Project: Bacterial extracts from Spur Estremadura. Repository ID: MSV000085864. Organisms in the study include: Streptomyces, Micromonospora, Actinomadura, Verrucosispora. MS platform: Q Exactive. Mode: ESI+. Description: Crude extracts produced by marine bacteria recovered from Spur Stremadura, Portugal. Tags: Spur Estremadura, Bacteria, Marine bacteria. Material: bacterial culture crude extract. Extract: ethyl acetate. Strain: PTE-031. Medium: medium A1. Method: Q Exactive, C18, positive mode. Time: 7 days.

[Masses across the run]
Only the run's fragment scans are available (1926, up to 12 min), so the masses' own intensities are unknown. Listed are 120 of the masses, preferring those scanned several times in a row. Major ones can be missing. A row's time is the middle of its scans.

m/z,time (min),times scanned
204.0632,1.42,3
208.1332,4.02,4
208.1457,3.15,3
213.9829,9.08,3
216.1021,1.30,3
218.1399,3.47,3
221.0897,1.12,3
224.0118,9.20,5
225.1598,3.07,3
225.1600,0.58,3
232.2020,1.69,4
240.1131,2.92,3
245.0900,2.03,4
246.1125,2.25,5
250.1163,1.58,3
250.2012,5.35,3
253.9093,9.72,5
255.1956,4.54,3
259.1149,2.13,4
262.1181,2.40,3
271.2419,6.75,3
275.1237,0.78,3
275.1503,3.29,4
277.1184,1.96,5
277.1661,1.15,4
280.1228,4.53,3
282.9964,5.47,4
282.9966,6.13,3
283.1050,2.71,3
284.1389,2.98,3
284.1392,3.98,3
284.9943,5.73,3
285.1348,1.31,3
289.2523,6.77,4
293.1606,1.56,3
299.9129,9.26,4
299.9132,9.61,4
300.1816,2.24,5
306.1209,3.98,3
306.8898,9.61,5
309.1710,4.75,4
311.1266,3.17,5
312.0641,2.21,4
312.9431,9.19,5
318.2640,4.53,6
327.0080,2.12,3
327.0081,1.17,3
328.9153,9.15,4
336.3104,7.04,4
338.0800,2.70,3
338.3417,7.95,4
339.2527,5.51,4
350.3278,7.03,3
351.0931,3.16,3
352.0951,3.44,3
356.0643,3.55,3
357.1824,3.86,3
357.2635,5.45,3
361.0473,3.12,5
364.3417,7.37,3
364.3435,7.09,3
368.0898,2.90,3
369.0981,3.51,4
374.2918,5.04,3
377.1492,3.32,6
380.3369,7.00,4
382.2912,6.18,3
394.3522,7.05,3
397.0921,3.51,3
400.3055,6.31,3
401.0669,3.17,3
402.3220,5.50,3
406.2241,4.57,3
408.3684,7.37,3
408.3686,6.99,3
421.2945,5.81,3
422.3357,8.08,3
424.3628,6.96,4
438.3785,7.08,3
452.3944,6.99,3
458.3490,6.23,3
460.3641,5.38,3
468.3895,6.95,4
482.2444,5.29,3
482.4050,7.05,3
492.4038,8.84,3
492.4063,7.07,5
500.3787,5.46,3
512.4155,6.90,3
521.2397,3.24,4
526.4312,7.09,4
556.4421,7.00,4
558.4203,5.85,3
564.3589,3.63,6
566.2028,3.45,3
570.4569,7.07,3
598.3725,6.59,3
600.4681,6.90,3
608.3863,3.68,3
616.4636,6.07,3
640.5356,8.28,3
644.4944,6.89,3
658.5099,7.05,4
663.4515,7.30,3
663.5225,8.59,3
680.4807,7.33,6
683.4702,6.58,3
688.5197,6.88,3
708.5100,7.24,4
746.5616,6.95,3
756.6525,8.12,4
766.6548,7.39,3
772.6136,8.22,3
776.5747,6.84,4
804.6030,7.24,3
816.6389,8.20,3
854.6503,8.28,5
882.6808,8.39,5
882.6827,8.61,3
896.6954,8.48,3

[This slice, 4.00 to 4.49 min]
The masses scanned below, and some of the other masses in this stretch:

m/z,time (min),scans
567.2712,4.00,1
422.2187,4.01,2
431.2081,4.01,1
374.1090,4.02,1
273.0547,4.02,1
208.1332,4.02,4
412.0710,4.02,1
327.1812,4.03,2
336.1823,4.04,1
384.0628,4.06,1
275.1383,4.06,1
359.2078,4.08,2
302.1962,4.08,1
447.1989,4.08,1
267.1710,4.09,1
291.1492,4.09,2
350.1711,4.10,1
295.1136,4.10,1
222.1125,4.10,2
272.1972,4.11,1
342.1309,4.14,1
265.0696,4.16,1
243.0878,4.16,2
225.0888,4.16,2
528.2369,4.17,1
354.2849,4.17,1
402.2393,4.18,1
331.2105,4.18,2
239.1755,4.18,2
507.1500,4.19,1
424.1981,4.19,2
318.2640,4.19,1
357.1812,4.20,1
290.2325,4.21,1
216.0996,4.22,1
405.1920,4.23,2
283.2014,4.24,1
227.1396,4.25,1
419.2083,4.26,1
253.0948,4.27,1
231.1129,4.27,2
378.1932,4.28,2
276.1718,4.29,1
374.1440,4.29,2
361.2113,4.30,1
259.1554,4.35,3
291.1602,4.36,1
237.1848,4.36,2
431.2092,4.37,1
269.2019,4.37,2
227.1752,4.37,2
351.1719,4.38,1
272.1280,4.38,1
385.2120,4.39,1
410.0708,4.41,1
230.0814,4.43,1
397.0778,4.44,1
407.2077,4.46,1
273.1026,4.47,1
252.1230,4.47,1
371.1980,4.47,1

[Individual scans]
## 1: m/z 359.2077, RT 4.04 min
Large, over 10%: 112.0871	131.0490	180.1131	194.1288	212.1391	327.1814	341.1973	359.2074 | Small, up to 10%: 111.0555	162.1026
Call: Ion C19H27N4O3+, likely [M+H]+ of C19H26N4O3; structure open. Confidence 0.87.
Annotated peaks: 359.2074: precursor | 341.1973: C19H25N4O2+ (H2O lost) | 327.1814: C18H23N4O2+ (CH4O lost) | 212.1391: C10H18N3O2+ (C9H9NO lost) | 194.1288: C10H16N3O+ (C9H11NO2 lost) | 180.1131: C9H14N3O+ (C10H13NO2 lost) | 162.1026: C9H12N3+ (C10H15NO3 lost) | 131.0490: C9H7O+ | 112.0871: C5H10N3+ | 111.0555: C5H7N2O+

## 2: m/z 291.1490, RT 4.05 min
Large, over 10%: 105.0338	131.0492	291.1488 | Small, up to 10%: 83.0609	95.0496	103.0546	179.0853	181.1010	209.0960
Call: Ion C19H19N2O+, likely [M+H]+ of C19H18N2O; structure open. Confidence 0.71.
Annotated peaks: 291.1488: precursor | 209.0960: C15H13O+ (C4H6N2 lost) | 181.1010: C14H13+ (C5H6N2O lost) | 179.0853: C14H11+ (C5H8N2O lost) | 131.0492: C9H7O+ (C10H12N2 lost) | 105.0338: C7H5O+ (C12H14N2 lost) | 103.0546: C8H7+ (C11H12N2O lost) | 83.0609: C4H7N2+

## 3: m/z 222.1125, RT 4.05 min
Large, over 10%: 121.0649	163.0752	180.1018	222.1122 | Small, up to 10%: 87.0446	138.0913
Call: Ion C12H16NO3+, likely [M+H]+ of C12H15NO3; structure open. Confidence 0.96.
Annotated peaks: 222.1122: precursor | 180.1018: C10H14NO2+ (C2H2O lost) | 163.0752: C10H11O2+ (C2H5NO lost) | 121.0649: C8H9O+ (C4H7NO2 lost) | 87.0446: C4H7O2+ (C8H9NO lost)
Chance of each structure for C12H15NO3 [M+H]+: N,O-Diacetyltyramine, CC(=O)NCCc1ccc(OC(C)=O)cc1, p=0.43 | something else, p=0.57

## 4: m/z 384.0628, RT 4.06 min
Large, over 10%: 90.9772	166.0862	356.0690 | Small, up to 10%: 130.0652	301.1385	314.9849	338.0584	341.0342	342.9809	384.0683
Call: The ion is best explained as C16H13F3N3O3S+.
Annotated peaks: 356.0690: C15H13F3N3O2S+ (CO lost) | 338.0584: C15H11F3N3OS+ (CH2O2 lost) | 166.0862: C9H12NO2+ | 130.0652: C9H8N+

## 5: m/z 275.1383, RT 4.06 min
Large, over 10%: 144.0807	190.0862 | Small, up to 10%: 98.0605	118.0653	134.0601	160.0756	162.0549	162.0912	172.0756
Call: Ion C15H19N2O3+, likely [M+H]+ of C15H18N2O3; structure open. Confidence 0.98.
Annotated peaks: 190.0862: C11H12NO2+ (C4H7NO lost) | 160.0756: C10H10NO+ (C5H9NO2 lost) | 144.0807: C10H10N+ (C5H9NO3 lost) | 134.0601: C8H8NO+ (C7H11NO2 lost) | 118.0653: C8H8N+ (C7H11NO3 lost) | 98.0605: C5H8NO+ (C10H11NO2 lost)

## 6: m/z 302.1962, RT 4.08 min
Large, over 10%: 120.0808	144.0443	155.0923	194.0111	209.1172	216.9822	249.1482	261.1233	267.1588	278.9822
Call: Ion formula C15H28NO5+; adduct and structure open. Confidence 0.91.
Annotated peaks: 267.1588: C15H23O4+ (H2O + NH3 lost) | 249.1482: C15H21O3+ (2 H2O + NH3 lost) | 209.1172: C12H17O3+ | 144.0443: C9H6NO+ | 120.0808: C8H10N+

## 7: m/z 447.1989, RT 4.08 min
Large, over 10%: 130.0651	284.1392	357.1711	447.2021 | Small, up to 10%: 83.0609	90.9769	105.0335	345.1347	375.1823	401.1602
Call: Fragments with one fitting formula: 130.0651 C9H8N+, 83.0609 C4H7N2+. Often a marker: 130.0651 (indole methylene); isomers are possible. No formula scored well. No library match.

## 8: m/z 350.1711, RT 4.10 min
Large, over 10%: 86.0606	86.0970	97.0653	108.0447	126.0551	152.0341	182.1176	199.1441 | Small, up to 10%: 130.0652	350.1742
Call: Fragments with one fitting formula: 130.0652 C9H8N+, 97.0653 C6H9O+, 86.0970 C5H12N+, 86.0606 C4H8NO+. Often a marker: 86.0970 (leucine or isoleucine immonium); isomers are possible. Formula candidates: C17H24N3O5+, score 0.41. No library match.

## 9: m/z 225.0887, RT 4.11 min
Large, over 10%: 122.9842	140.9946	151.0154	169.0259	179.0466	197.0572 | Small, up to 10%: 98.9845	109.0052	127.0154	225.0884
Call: Ion C8H18O5P+, likely [M+H]+ of C8H17O5P; structure open. Confidence 0.99.
Annotated peaks: 225.0884: precursor | 197.0572: C6H14O5P+ (C2H4 lost) | 179.0466: C6H12O4P+ (C2H6O lost) | 169.0259: C4H10O5P+ (C4H8 lost) | 151.0154: C4H8O4P+ (C4H10O lost) | 140.9946: C2H6O5P+ (C6H12 lost) | 122.9842: C2H4O4P+ (C6H14O lost) | 109.0052: C2H6O3P+ (C6H12O2 lost) | 98.9845: H4O4P+ (C8H14O lost)
Chance of each structure for C8H17O5P [M+H]+: Triethyl phosphonoacetate, CCOC(=O)CP(=O)(OCC)OCC, p=0.24 | something else, p=0.76

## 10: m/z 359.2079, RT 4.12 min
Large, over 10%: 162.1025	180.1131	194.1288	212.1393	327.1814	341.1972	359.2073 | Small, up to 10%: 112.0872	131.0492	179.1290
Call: Ion C19H27N4O3+, likely [M+H]+ of C19H26N4O3; structure open. Confidence 0.87.
Annotated peaks: 359.2073: precursor | 341.1972: C19H25N4O2+ (H2O lost) | 327.1814: C18H23N4O2+ (CH4O lost) | 212.1393: C10H18N3O2+ (C9H9NO lost) | 194.1288: C10H16N3O+ (C9H11NO2 lost) | 180.1131: C9H14N3O+ (C10H13NO2 lost) | 179.1290: C9H15N4+ (C10H12O3 lost) | 162.1025: C9H12N3+ (C10H15NO3 lost) | 131.0492: C9H7O+ | 112.0872: C5H10N3+

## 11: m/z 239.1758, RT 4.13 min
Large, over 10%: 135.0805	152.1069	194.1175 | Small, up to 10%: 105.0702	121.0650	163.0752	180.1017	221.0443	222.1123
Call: Ion formula C13H23N2O2+; adduct and structure open. Confidence 1.00.
Annotated peaks: 194.1175: C11H16NO2+ (C2H7N lost) | 180.1017: C10H14NO2+ (C3H9N lost) | 152.1069: C9H14NO+ (C4H9NO lost) | 135.0805: C9H11O+ (C4H12N2O lost) | 121.0650: C8H9O+ (C5H14N2O lost)
Chance of each structure for C13H19NO2 [M+NH4]+: N-[2-(4-methoxyphenyl)ethyl]butanamide, CCCC(=O)NCCc1ccc(OC)cc1, p=0.39 | something else, p=0.61

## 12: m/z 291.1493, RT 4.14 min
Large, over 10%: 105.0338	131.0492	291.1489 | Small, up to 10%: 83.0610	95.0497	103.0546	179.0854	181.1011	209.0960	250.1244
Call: Ion C19H19N2O+, likely [M+H]+ of C19H18N2O; structure open. Confidence 0.71.
Annotated peaks: 291.1489: precursor | 209.0960: C15H13O+ (C4H6N2 lost) | 181.1011: C14H13+ (C5H6N2O lost) | 179.0854: C14H11+ (C5H8N2O lost) | 131.0492: C9H7O+ (C10H12N2 lost) | 105.0338: C7H5O+ (C12H14N2 lost) | 103.0546: C8H7+ (C11H12N2O lost) | 83.0610: C4H7N2+

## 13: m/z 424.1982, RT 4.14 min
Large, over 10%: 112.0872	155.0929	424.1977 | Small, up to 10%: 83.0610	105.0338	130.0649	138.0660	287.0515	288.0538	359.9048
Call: No formula scored well. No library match.

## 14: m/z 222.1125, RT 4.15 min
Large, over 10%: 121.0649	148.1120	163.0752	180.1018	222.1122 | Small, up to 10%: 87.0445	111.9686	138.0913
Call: Ion C12H16NO3+, likely [M+H]+ of C12H15NO3; structure open. Confidence 0.96.
Annotated peaks: 222.1122: precursor | 180.1018: C10H14NO2+ (C2H2O lost) | 163.0752: C10H11O2+ (C2H5NO lost) | 148.1120: C10H14N+ (C2H2O3 lost) | 138.0913: C8H12NO+ (C4H4O2 lost) | 121.0649: C8H9O+ (C4H7NO2 lost) | 87.0445: C4H7O2+ (C8H9NO lost)
Chance of each structure for C12H15NO3 [M+H]+: N,O-Diacetyltyramine, CC(=O)NCCc1ccc(OC(C)=O)cc1, p=0.43 | something else, p=0.57

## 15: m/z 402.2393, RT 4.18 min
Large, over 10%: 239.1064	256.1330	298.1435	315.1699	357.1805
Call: Precursor loses C2H7N to 357.1805. Formula candidates: C22H32N3O4+, score 0.47. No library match.

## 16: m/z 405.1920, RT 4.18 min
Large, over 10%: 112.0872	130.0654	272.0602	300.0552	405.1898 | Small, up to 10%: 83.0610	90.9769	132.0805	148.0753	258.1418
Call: Fragments with one fitting formula: 130.0654 C9H8N+, 83.0610 C4H7N2+. No formula scored well. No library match.

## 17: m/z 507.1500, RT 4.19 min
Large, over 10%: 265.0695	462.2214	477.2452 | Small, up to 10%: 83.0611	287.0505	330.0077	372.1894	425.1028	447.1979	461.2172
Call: Ion formula C24H20N8NaO4+; adduct and structure open. Another ion of the same compound would help confirm this. Much of the strong signal is not assigned to this ion.

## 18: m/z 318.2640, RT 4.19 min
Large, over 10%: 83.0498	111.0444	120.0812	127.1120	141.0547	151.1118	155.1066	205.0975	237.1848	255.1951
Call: Ion formula C17H36NO4+; adduct and structure open. This scan alone may not settle the call. Confidence 0.96.
Annotated peaks: 255.1951: C15H27O3+ | 237.1848: C15H25O2+ | 155.1066: C9H15O2+ | 151.1118: C10H15O+ | 141.0547: C7H9O3+ | 127.1120: C8H15O+ (C9H21NO3 lost) | 111.0444: C6H7O2+ | 83.0498: C5H7O+

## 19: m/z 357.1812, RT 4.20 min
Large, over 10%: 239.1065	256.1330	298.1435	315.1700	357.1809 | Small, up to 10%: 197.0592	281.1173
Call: Ion C20H25N2O4+, likely [M+H]+ of C20H24N2O4; structure open. Confidence 0.97.
Annotated peaks: 357.1809: precursor | 315.1700: C18H23N2O3+ (C2H2O lost) | 298.1435: C18H20NO3+ (C2H5NO lost) | 256.1330: C16H18NO2+ (C4H7NO2 lost) | 239.1065: C16H15O2+ (C4H10N2O2 lost)
Chance of each structure for C20H24N2O4 [M+H]+: CC(=O)NCCc1ccc(O)c(-c2cc(CCNC(C)=O)ccc2O)c1, p=0.23 | CC(=O)NCCc1ccc(O)cc1-c1cc(O)ccc1CCNC(C)=O (in silico), p=0.06 | something else, p=0.71

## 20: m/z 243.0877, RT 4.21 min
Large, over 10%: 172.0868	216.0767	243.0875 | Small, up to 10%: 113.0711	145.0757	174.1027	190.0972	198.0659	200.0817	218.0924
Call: Neutral formula C12H10N4O2 ([M+H]+); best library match lumichrome, SMILES c1c(C)c(C)cc2nc3c(O)nc(O)nc3nc12.
Annotated peaks: 243.0875: precursor | 216.0767: C11H10N3O2+ (HCN lost) | 200.0817: C11H10N3O+ (HNCO lost) | 198.0659: C11H8N3O+ (CH3NO lost) | 172.0868: C10H10N3+ (C2HNO2 lost)

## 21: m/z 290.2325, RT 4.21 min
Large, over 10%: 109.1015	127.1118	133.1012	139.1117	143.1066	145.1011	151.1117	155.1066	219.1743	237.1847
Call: Ion C15H32NO4+, likely [M+NH4]+ of C15H28O4; structure open. Confidence 0.91.
Annotated peaks: 237.1847: C15H25O2+ (2 H2O + NH3 lost) | 219.1743: C15H23O+ | 155.1066: C9H15O2+ | 151.1117: C10H15O+ | 145.1011: C11H13+ | 143.1066: C8H15O2+ (C7H17NO2 lost) | 139.1117: C9H15O+ | 133.1012: C10H13+ | 127.1118: C8H15O+ (C7H17NO3 lost) | 109.1015: C8H13+

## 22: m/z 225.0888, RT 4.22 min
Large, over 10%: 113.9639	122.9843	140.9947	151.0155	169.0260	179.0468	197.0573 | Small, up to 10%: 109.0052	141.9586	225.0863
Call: Ion C8H18O5P+, likely [M+H]+ of C8H17O5P; structure open. Confidence 0.98.
Annotated peaks: 225.0863: precursor | 197.0573: C6H14O5P+ (C2H4 lost) | 179.0468: C6H12O4P+ (C2H6O lost) | 169.0260: C4H10O5P+ (C4H8 lost) | 151.0155: C4H8O4P+ (C4H10O lost) | 140.9947: C2H6O5P+ (C6H12 lost) | 122.9843: C2H4O4P+ (C6H14O lost) | 109.0052: C2H6O3P+ (C6H12O2 lost)
Chance of each structure for C8H17O5P [M+H]+: Triethyl phosphonoacetate, CCOC(=O)CP(=O)(OCC)OCC, p=0.24 | something else, p=0.76

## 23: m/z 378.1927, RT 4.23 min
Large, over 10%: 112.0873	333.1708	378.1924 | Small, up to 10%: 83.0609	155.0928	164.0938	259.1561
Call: Precursor loses CH3NO to 333.1708. No formula scored well. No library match.

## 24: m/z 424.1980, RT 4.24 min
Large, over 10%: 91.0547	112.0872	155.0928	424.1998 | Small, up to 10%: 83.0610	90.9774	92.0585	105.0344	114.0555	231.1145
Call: Fragments with one fitting formula: 114.0555 C5H8NO2+, 91.0547 C7H7+. Often a marker: 91.0547 (benzyl or tropylium); isomers are possible. No formula scored well. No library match.

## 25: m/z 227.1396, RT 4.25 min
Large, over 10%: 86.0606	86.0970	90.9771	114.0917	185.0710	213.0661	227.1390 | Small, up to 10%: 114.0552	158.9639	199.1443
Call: Tentatively cyclo(L-Leu-L-4-Hyp), CC(C)CC1NC(=O)C2CC(O)CN2C1=O or a related isomer (C11H18N2O3, [M+H]+). Confidence 0.54.
Annotated peaks: 227.1390: precursor | 199.1443: C10H19N2O2+ (CO lost) | 114.0917: C6H12NO+ (C5H7NO2 lost) | 114.0552: C5H8NO2+ (C6H11NO lost) | 86.0970: C5H12N+ (C6H7NO3 lost) | 86.0606: C4H8NO+ (C7H11NO2 lost)
Chance of each structure for C11H18N2O3 [M+H]+: cyclo(L-Leu-L-4-Hyp), CC(C)CC1NC(=O)C2CC(O)CN2C1=O, p=0.09 | CCC(C)C1NC(=O)C2CC(O)CN2C1=O, p=0.03 | something else, p=0.88

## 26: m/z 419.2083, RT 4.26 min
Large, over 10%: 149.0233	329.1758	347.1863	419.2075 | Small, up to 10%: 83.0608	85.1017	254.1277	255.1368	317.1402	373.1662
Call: Precursor loses C2H6O to 373.1662. Fragments with one fitting formula: 85.1017 C6H13+, 83.0608 C4H7N2+. Formula candidates: C24H27N4O3+, score 0.38. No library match.

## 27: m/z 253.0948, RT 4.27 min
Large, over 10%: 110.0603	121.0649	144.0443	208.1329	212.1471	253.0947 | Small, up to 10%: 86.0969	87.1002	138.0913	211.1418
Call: [M+Na]+ of C13H14N2O2; best candidate, uncertain: N-[2-(1H-indol-3-yl)-2-oxoethyl]propanamide, CCC(=O)NCC(=O)c1c[nH]c2ccccc12. Confidence 0.70. Likely class: Indoles and derivatives. Another ion of the same compound would help confirm this.
Annotated peaks: 253.0947: precursor | 144.0443: C9H6NO+ (C4H8NNaO lost) | 138.0913: C8H12NO+ (C5H2NNaO lost) | 121.0649: C8H9O+ (C5H5N2NaO lost) | 110.0603: C6H8NO+ (C7H6NNaO lost)

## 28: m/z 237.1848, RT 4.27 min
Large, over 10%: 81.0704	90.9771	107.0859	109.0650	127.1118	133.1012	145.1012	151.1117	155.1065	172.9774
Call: Ion formula C15H25O2+; adduct and structure open. Confidence 1.00.
Annotated peaks: 155.1065: C9H15O2+ (C6H10 lost) | 151.1117: C10H15O+ (C5H10O lost) | 133.1012: C10H13+ (C5H12O2 lost) | 127.1118: C8H15O+ (C7H10O lost) | 109.0650: C7H9O+ (C8H16O lost) | 107.0859: C8H11+ (C7H14O2 lost) | 81.0704: C6H9+ (C9H16O2 lost)

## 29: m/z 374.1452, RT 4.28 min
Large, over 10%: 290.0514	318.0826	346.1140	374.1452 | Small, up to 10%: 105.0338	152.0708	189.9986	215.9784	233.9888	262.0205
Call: Precursor loses C2H4 to 346.1140, C4H8 to 318.0826. No formula scored well. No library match.

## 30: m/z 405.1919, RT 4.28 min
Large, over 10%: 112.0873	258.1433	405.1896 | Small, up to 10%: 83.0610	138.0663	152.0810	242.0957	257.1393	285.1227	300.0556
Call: Formula candidates: C23H25N4O3+, score 0.19. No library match.

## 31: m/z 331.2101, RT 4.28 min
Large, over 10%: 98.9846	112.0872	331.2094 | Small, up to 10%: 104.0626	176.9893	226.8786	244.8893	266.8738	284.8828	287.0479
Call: Ion C15H32NaO6+, likely [M+Na]+ of C15H32O6; structure open. Another ion of the same compound would help confirm this. Confidence 0.87.

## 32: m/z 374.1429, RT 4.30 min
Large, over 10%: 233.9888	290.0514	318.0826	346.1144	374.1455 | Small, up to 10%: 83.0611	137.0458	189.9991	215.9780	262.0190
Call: Fragments with one fitting formula: 83.0611 C4H7N2+. No formula scored well. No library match.

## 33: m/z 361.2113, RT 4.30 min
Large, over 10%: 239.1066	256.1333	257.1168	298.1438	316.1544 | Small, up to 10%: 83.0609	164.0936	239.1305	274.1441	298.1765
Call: Precursor loses C2H7N to 316.1544. Fragments with one fitting formula: 83.0609 C4H7N2+. No formula scored well. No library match.

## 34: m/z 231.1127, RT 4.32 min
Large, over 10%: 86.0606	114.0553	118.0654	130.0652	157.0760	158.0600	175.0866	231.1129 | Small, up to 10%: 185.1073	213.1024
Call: Elutes with scan 27, and the two masses fit one molecule, C13H14N2O2, as [M+Na]+ there and [M+H]+ here. That would make the ion C13H15N2O2+.
Annotated peaks: 231.1129: precursor | 213.1024: C13H13N2O+ (H2O lost) | 185.1073: C12H13N2+ (CH2O2 lost) | 175.0866: C10H11N2O+ (C3H4O lost) | 158.0600: C10H8NO+ (C3H7NO lost) | 157.0760: C10H9N2+ (C3H6O2 lost) | 130.0652: C9H8N+ (C4H7NO2 lost) | 118.0654: C8H8N+ (C5H7NO2 lost) | 114.0553: C5H8NO2+ (C8H7N lost) | 86.0606: C4H8NO+ (C9H7NO lost)

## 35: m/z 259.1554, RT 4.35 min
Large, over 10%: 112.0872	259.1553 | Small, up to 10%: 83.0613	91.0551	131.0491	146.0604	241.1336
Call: Ion C14H19N4O+, likely [M+H]+ of C14H18N4O; structure open. Confidence 0.70.
Annotated peaks: 259.1553: precursor | 112.0872: C5H10N3+ (C9H9NO lost)
Chance of each structure for C14H18N4O [M+H]+: 2-amino-N-[2-(1H-imidazol-5-yl)ethyl]-3-phenylpropanamide, NC(Cc1ccccc1)C(=O)NCCc1cnc[nH]1, p=0.22 | 3-amino-N-[2-(1H-imidazol-5-yl)ethyl]-3-phenylpropanamide, NC(CC(=O)NCCc1cnc[nH]1)c1ccccc1, p=0.04 | something else, p=0.74

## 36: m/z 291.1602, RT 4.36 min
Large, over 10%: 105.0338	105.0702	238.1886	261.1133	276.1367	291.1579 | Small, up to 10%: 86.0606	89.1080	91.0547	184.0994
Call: Fragments with one fitting formula: 105.0702 C8H9+, 91.0547 C7H7+, 89.1080 C4H13N2+, 86.0606 C4H8NO+. No formula scored well. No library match.

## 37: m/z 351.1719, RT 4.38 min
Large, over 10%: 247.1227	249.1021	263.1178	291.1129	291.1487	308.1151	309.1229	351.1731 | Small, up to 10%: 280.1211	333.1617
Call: Ion C21H23N2O3+, likely [M+H]+ of C21H22N2O3; structure open. Confidence 0.72.
Annotated peaks: 351.1731: precursor | 333.1617: C21H21N2O2+ (H2O lost) | 309.1229: C18H17N2O3+ (C3H6 lost) | 308.1151: C18H16N2O3+• | 291.1487: C19H19N2O+ (C2H4O2 lost) | 291.1129: C18H15N2O2+ (C3H8O lost) | 263.1178: C17H15N2O+ (C4H8O2 lost) | 249.1021: C16H13N2O+ (C5H10O2 lost) | 247.1227: C17H15N2+ (C4H8O3 lost)
Chance of each structure for C21H22N2O3 [M+H]+: CC(C)Oc1cccc(-c2cc(CCC(=O)O)nn2-c2ccccc2)c1, p=0.14 | something else, p=0.86

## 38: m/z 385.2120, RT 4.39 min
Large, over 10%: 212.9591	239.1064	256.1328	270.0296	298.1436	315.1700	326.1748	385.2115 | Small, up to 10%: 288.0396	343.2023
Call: Ion formula C22H29N2O4+; adduct and structure open. Confidence 0.98.
Annotated peaks: 385.2115: precursor | 343.2023: C20H27N2O3+ (C2H2O lost) | 326.1748: C20H24NO3+ (C2H5NO lost) | 315.1700: C18H23N2O3+ (C4H6O lost) | 298.1436: C18H20NO3+ (C4H9NO lost) | 256.1328: C16H18NO2+ (C6H11NO2 lost) | 239.1064: C16H15O2+ (C6H14N2O2 lost)

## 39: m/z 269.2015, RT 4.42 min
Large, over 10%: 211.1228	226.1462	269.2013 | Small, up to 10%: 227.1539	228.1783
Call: Ion C18H25N2+, likely [M+H]+ of C18H24N2; structure open. Confidence 1.00.
Annotated peaks: 269.2013: precursor | 226.1462: C15H18N2+• | 211.1228: C14H15N2+ (C4H10 lost)
Chance of each structure for C18H24N2 [M+H]+: 4-N-phenyl-1-N,4-N-di(propan-2-yl)benzene-1,4-diamine, CC(C)Nc1ccc(N(c2ccccc2)C(C)C)cc1, p=0.22 | N-propan-2-yl-4-[4-(propan-2-ylamino)phenyl]aniline, CC(C)Nc1ccc(-c2ccc(NC(C)C)cc2)cc1, p=0.03 | something else, p=0.75

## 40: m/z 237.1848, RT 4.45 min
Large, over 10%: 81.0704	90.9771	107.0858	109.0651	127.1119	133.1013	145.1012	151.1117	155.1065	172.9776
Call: Ion formula C15H25O2+; adduct and structure open. Confidence 1.00.
Annotated peaks: 155.1065: C9H15O2+ (C6H10 lost) | 151.1117: C10H15O+ (C5H10O lost) | 133.1013: C10H13+ (C5H12O2 lost) | 127.1119: C8H15O+ (C7H10O lost) | 109.0651: C7H9O+ (C8H16O lost) | 107.0858: C8H11+ (C7H14O2 lost) | 81.0704: C6H9+ (C9H16O2 lost)

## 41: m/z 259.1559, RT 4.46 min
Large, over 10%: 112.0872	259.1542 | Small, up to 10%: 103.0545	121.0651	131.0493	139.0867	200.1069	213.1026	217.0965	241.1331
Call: Ion C14H19N4O+, likely [M+H]+ of C14H18N4O; structure open. Confidence 0.70.
Annotated peaks: 259.1542: precursor | 200.1069: C13H14NO+ (CH5N3 lost) | 131.0493: C9H7O+ (C5H12N4 lost) | 121.0651: C8H9O+ (C6H10N4 lost) | 112.0872: C5H10N3+ (C9H9NO lost)
Chance of each structure for C14H18N4O [M+H]+: 2-amino-N-[2-(1H-imidazol-5-yl)ethyl]-3-phenylpropanamide, NC(Cc1ccccc1)C(=O)NCCc1cnc[nH]1, p=0.21 | 3-amino-N-[2-(1H-imidazol-5-yl)ethyl]-3-phenylpropanamide, NC(CC(=O)NCCc1cnc[nH]1)c1ccccc1, p=0.04 | something else, p=0.75

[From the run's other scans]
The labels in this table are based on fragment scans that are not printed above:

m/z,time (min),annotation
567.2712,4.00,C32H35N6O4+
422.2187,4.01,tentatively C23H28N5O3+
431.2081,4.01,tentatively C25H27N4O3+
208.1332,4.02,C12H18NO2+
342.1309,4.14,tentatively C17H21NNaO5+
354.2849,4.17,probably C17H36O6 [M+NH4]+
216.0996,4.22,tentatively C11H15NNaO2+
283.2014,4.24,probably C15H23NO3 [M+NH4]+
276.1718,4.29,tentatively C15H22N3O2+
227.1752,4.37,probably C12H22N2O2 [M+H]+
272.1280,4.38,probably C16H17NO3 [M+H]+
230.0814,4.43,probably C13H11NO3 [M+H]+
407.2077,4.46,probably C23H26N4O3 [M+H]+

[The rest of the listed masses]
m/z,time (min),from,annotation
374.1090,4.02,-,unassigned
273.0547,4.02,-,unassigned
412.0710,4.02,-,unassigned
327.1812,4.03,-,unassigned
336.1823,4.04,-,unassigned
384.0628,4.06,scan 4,C16H13F3N3O3S+
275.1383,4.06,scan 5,probably C15H18N2O3 [M+H]+
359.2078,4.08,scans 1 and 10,probably C19H26N4O3 [M+H]+
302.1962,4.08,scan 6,C15H28NO5+
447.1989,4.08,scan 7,unassigned
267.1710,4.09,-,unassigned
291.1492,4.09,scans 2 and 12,probably C19H18N2O [M+H]+
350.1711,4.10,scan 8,unassigned
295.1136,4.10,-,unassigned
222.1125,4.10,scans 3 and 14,probably C12H15NO3 [M+H]+
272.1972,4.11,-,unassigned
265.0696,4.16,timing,probably [M+Na]+ of the molecule that gives 243.0878 (putatively lumichrome)
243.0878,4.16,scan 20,"putatively lumichrome, C12H10N4O2 [M+H]+"
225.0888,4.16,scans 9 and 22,probably C8H17O5P [M+H]+
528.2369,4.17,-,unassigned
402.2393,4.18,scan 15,unassigned
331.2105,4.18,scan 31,probably C15H32O6 [M+Na]+
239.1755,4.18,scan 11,C13H23N2O2+
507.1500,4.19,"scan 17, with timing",probably [2M+Na]+ of the molecule that gives 243.0878 (putatively lumichrome)
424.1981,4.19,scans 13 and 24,unassigned
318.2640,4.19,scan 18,probably C17H36NO4+
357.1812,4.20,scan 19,probably C20H24N2O4 [M+H]+
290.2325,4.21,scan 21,probably C15H28O4 [M+NH4]+
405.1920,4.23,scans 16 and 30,unassigned
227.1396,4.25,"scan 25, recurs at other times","tentatively cyclo(L-Leu-L-4-Hyp) or an isomer, C11H18N2O3 [M+H]+ (perhaps background, or a peak's tail)"
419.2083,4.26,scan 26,unassigned
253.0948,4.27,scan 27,"tentatively N-[2-(1H-indol-3-yl)-2-oxoethyl]propanamide, C13H14N2O2 [M+Na]+"
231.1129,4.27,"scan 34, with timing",probably [M+H]+ of the molecule that gives 253.0948 (tentatively N-[2-(1H-indol-3-yl)-2-oxoethyl]propanamide)
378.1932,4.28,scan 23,unassigned
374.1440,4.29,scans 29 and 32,unassigned
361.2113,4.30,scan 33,unassigned
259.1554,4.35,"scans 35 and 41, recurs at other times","probably C14H18N4O [M+H]+ (perhaps background, or a peak's tail)"
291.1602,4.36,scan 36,unassigned
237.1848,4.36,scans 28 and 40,C15H25O2+
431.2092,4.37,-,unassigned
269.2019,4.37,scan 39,probably C18H24N2 [M+H]+
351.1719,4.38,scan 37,probably C21H22N2O3 [M+H]+
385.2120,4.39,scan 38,C22H29N2O4+
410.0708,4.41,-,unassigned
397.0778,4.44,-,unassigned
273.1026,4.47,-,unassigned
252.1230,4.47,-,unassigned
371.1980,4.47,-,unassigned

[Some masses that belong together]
- At 4.16 min, 3 masses probably come from one molecule, putatively lumichrome (C12H10N4O2): 243.0878 [M+H]+, 265.0696 [M+Na]+ and 507.1500 [2M+Na]+.
- At 4.27 min, 2 masses probably come from one molecule, tentatively N-[2-(1H-indol-3-yl)-2-oxoethyl]propanamide (C13H14N2O2): 253.0948 [M+Na]+ and 231.1129 [M+H]+.